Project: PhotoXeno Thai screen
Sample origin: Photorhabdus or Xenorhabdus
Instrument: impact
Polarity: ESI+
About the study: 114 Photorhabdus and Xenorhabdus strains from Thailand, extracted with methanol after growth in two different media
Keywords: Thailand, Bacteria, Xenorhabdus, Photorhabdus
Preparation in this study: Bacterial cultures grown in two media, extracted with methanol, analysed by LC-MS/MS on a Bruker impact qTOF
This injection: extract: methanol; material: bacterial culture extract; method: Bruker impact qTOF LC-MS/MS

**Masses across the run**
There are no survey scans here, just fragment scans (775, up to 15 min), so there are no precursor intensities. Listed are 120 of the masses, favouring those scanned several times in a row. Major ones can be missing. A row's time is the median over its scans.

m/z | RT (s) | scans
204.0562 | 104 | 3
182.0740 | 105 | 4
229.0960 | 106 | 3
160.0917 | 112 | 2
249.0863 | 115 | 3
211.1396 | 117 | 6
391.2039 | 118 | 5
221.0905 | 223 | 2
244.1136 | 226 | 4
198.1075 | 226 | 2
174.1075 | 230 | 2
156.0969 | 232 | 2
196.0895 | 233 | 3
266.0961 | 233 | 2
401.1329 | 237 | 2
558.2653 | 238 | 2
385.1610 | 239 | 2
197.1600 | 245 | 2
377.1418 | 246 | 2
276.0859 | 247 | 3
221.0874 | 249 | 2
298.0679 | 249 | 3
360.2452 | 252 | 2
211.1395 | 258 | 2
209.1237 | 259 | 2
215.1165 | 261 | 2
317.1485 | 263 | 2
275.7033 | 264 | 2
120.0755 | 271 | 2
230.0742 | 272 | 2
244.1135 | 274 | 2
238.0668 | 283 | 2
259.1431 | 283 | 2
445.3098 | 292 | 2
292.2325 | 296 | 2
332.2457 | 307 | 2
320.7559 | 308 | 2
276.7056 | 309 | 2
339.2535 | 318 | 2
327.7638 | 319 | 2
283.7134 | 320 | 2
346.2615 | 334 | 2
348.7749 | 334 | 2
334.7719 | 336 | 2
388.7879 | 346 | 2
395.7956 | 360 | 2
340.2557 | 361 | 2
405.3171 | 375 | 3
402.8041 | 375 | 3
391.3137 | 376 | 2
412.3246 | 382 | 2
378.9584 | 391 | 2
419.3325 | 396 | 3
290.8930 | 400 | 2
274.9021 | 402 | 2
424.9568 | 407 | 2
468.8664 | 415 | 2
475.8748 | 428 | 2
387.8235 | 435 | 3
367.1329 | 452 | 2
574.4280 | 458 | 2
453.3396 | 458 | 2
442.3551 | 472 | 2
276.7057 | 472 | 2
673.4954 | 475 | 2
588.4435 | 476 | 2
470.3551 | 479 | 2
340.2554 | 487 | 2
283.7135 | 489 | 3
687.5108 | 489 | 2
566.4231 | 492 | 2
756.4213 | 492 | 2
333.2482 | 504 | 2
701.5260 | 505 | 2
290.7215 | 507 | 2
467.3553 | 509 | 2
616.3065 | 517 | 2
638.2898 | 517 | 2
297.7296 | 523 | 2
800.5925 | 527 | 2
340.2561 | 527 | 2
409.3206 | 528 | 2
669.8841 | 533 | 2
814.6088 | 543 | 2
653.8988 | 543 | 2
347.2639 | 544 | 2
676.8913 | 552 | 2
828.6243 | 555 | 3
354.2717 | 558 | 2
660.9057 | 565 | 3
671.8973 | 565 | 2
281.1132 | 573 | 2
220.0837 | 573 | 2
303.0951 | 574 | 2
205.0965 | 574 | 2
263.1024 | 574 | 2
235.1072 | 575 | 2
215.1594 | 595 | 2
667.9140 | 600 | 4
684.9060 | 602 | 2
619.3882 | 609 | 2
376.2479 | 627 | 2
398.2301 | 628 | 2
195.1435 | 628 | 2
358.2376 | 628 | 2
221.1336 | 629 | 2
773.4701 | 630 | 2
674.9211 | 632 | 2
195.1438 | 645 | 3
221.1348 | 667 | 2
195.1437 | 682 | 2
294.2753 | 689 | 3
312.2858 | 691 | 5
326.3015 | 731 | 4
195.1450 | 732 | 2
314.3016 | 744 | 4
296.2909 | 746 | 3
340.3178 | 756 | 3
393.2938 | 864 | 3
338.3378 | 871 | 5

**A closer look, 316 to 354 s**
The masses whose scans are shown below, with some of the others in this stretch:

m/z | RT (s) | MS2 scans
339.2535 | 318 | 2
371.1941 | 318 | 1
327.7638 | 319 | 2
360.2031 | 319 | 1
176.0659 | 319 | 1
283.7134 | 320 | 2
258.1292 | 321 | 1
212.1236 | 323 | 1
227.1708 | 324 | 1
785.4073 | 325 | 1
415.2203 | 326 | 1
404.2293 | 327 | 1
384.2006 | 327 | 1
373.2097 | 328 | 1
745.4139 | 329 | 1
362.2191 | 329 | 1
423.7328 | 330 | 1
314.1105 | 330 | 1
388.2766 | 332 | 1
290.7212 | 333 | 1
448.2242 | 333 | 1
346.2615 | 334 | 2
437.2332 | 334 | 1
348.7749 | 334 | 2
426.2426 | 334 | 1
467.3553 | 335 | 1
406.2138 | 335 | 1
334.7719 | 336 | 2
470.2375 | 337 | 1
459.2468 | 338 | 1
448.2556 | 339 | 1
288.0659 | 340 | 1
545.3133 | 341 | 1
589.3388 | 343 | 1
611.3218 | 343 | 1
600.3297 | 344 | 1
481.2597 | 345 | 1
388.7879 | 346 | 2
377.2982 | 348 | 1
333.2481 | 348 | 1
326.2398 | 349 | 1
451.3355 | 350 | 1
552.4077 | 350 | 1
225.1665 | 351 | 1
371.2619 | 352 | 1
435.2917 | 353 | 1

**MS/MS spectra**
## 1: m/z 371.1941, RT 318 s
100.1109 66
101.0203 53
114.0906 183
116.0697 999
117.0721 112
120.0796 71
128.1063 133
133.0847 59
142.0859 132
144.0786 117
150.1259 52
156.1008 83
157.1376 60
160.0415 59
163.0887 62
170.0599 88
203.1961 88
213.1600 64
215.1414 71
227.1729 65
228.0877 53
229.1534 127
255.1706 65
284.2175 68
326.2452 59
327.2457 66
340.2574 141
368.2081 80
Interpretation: Formula candidates: C21H27N2O4+, score 0.24. Small ions: 116.0697 C5H10NO2+, 100.1109 C6H14N+.

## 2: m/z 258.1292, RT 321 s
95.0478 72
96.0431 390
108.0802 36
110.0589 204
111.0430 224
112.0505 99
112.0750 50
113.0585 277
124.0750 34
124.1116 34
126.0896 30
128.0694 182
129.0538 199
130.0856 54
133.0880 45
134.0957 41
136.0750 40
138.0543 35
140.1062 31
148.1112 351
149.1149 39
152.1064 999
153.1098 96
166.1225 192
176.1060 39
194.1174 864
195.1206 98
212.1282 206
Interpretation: Likely formula C12H19NO5 ([M+H]+, ion C12H20NO5+). Estimated probability 0.73.
Peaks:
- 212.1282: C11H18NO3+ (loss of CH2O2)
- 194.1174: C11H16NO2+ (loss of CH2O2 + H2O)
- 166.1225: C10H16NO+ (loss of C2H4O4)
- 152.1064: C9H14NO+
- 148.1112: C10H14N+
- 134.0957: C9H12N+
- 130.0856: C6H12NO2+
- 129.0538: C6H9O3+
- 128.0694: C6H10NO2+
- 113.0585: C6H9O2+
- 112.0750: C6H10NO+
- 111.0430: C6H7O2+
- 110.0589: C6H8NO+
- 96.0431: C5H6NO+
- 95.0478: C6H7O+

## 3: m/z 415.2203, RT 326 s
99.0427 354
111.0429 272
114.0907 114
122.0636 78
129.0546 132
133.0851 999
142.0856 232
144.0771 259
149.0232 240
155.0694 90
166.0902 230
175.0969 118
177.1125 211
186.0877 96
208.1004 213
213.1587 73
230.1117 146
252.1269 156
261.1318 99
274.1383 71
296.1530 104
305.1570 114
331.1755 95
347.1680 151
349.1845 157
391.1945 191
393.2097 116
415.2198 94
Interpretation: Formula candidates: C23H31N2O5+, score 0.31.

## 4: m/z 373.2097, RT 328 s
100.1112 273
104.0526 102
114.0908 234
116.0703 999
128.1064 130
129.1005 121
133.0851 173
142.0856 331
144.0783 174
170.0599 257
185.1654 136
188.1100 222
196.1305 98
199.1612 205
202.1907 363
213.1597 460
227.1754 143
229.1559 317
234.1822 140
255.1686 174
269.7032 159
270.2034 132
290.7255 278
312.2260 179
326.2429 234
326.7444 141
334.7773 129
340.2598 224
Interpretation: Small ions: 116.0703 C5H10NO2+, 100.1112 C6H14N+.

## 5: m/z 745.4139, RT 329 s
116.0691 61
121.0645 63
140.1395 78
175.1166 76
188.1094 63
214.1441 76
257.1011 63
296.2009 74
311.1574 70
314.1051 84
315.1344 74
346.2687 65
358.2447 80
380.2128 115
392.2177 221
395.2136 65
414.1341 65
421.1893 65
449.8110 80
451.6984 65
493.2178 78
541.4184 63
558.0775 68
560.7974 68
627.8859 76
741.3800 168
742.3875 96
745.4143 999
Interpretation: Ion formula probably C32H66NaO17+. Another ion of the same compound would help confirm this.

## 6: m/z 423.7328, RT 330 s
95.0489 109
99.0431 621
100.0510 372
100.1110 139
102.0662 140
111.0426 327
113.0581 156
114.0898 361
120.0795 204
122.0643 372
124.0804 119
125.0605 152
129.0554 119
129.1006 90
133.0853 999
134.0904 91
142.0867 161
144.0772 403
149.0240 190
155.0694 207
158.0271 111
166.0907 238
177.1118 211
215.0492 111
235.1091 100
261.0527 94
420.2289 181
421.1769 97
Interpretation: Small ions: 125.0605 C7H9O2+, 100.1110 C6H14N+.

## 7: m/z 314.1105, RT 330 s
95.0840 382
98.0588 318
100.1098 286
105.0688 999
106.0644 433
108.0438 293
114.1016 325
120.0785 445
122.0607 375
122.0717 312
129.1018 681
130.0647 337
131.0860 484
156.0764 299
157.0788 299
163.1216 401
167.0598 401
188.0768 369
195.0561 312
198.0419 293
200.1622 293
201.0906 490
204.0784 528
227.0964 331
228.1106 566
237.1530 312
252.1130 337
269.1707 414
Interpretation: Formula candidates: C16H16N3O4+, score 0.40. Precursor loses C3H2O3 to 228.1106. Small ions: 100.1098 C6H14N+.

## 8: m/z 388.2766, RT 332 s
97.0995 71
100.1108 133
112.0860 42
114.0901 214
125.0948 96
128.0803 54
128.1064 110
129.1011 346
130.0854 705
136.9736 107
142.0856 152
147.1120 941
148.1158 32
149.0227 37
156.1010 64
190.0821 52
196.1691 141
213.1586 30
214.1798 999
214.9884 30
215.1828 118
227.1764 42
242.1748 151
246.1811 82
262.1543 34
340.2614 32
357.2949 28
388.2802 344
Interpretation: Likely formula C19H37N3O5 ([M+H]+, ion C19H38N3O5+). A better scan would help confirm this. Estimated probability 0.72.
Peaks:
- 388.2802: precursor
- 242.1748: C13H24NO3+
- 214.1798: C12H24NO2+
- 196.1691: C12H22NO+
- 190.0821: C6H12N3O4+
- 156.1010: C8H14NO2+
- 147.1120: C6H15N2O2+
- 142.0856: C7H12NO2+
- 130.0854: C6H12NO2+
- 129.1011: C6H13N2O+
- 128.1064: C7H14NO+
- 128.0803: C5H10N3O+
- 125.0948: C8H13O+
- 114.0901: C6H12NO+
- 112.0860: C5H10N3+
- 100.1108: C6H14N+
- 97.0995: C7H13+
Ranked candidates for C19H37N3O5 [M+H]+:
- CCCCCC(O)CC(=O)NC(C(=O)NC(CCCCN)C(=O)O)C(C)C (in silico) 0.14
- not listed 0.86

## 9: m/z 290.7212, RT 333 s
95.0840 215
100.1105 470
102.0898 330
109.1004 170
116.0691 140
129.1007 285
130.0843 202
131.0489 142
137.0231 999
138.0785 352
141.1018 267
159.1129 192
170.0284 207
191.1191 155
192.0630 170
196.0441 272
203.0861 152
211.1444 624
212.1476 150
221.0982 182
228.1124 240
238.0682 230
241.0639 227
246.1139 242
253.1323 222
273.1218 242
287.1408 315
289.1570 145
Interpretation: Unassigned.

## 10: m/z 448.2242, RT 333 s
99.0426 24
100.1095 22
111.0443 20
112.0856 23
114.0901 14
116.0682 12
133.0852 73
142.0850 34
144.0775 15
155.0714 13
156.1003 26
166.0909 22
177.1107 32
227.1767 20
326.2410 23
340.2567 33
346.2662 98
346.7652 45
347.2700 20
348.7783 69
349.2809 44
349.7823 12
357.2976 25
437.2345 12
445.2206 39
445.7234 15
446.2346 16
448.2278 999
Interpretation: Small ions: 116.0682 C5H10NO2+.

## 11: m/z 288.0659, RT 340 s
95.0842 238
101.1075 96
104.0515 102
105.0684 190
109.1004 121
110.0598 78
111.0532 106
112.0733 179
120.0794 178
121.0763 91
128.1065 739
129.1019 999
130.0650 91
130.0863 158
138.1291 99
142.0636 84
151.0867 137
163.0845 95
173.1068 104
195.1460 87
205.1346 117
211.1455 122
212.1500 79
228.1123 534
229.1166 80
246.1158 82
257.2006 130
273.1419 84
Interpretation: No annotation.

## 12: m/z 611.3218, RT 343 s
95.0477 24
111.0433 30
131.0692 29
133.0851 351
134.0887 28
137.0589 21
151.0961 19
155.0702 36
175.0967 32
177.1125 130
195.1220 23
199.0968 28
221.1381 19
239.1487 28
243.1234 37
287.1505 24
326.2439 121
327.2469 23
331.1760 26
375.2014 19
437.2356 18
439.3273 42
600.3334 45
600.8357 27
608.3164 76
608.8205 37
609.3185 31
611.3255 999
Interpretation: Formula candidates: C28H51O14+, score 0.20.

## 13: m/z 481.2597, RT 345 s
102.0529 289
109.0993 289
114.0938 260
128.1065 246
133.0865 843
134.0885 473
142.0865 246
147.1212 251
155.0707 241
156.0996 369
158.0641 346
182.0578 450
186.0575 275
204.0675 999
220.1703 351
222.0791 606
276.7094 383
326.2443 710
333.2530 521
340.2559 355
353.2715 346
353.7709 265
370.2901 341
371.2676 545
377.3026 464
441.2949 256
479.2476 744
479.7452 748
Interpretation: Ion formula probably C20H42NaO11+. A better scan would help confirm this.

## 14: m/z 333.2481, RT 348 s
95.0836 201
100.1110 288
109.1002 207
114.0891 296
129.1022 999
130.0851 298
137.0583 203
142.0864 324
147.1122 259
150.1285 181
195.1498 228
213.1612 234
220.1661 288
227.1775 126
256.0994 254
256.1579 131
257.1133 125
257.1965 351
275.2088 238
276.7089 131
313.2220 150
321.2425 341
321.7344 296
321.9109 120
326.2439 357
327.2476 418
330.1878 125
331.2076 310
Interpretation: Small ions: 150.1285 C10H16N+, 100.1110 C6H14N+.

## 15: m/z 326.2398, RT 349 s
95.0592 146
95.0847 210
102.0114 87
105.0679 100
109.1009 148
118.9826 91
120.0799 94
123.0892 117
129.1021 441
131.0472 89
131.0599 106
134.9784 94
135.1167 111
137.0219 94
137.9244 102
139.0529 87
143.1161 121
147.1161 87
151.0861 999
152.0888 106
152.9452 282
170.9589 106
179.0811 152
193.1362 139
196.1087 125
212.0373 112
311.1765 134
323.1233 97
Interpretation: Formula candidates: C17H32N3O3+, score 0.08.

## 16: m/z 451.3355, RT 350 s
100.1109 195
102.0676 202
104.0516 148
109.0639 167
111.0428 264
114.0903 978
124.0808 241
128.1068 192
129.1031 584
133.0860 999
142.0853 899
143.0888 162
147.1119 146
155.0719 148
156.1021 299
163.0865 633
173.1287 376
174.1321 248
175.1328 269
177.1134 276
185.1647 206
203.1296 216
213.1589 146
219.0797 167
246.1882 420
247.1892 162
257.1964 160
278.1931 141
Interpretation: Small ions: 129.1031 C6H13N2O+, 100.1109 C6H14N+.

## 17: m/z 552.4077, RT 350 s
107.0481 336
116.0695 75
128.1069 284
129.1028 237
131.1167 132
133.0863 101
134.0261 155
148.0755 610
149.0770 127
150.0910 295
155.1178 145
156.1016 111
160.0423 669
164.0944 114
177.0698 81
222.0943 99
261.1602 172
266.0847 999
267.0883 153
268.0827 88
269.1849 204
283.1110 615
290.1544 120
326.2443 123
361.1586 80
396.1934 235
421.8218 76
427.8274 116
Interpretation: Small ions: 116.0695 C5H10NO2+.

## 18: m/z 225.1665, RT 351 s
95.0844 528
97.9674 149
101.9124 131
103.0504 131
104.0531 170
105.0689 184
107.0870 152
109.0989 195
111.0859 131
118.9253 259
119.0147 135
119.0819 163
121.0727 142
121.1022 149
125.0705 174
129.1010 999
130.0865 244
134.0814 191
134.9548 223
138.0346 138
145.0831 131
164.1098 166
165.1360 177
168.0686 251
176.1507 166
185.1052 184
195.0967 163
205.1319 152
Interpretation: Small ions: 121.1022 C9H13+.

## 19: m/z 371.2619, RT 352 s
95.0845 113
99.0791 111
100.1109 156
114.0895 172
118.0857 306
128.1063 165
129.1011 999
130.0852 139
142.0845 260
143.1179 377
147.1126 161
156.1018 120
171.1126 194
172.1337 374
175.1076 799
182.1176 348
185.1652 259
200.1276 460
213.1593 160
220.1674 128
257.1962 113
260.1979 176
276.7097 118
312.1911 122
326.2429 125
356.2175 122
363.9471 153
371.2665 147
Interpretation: Formula candidates: C18H35N4O4+, score 0.10. Precursor loses CH3NO to 326.2429, C3H9N to 312.1911. Small ions: 118.0857 C5H12NO2+, 100.1109 C6H14N+.

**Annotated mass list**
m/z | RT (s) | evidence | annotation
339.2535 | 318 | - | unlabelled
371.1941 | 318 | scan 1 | unlabelled
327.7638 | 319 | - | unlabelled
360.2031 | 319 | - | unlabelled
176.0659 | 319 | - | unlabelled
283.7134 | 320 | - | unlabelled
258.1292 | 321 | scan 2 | probably C12H19NO5 [M+H]+
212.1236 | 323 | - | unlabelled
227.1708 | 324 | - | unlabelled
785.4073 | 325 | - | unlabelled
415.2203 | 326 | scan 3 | unlabelled
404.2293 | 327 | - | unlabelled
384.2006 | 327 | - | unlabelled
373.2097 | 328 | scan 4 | unlabelled
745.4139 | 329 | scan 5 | tentatively C32H66NaO17+
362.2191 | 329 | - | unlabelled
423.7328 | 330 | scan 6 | unlabelled
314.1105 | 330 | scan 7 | unlabelled
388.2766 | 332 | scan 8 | probably C19H37N3O5 [M+H]+
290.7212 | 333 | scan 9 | unlabelled
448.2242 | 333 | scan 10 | unlabelled
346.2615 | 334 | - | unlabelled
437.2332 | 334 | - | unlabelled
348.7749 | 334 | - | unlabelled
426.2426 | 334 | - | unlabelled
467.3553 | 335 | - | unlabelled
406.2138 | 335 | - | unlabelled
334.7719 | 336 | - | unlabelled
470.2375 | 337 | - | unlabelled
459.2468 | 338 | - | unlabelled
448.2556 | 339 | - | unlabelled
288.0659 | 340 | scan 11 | unlabelled
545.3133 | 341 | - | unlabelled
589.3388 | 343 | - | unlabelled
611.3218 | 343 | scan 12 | unlabelled
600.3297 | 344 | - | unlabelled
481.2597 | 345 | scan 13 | tentatively C20H42NaO11+
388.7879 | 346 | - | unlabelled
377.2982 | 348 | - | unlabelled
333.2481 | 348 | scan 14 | unlabelled
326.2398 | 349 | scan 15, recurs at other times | unlabelled (perhaps background, or a peak's tail)
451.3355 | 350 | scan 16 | unlabelled
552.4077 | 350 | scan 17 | unlabelled
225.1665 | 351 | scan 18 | unlabelled
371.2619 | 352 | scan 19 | unlabelled
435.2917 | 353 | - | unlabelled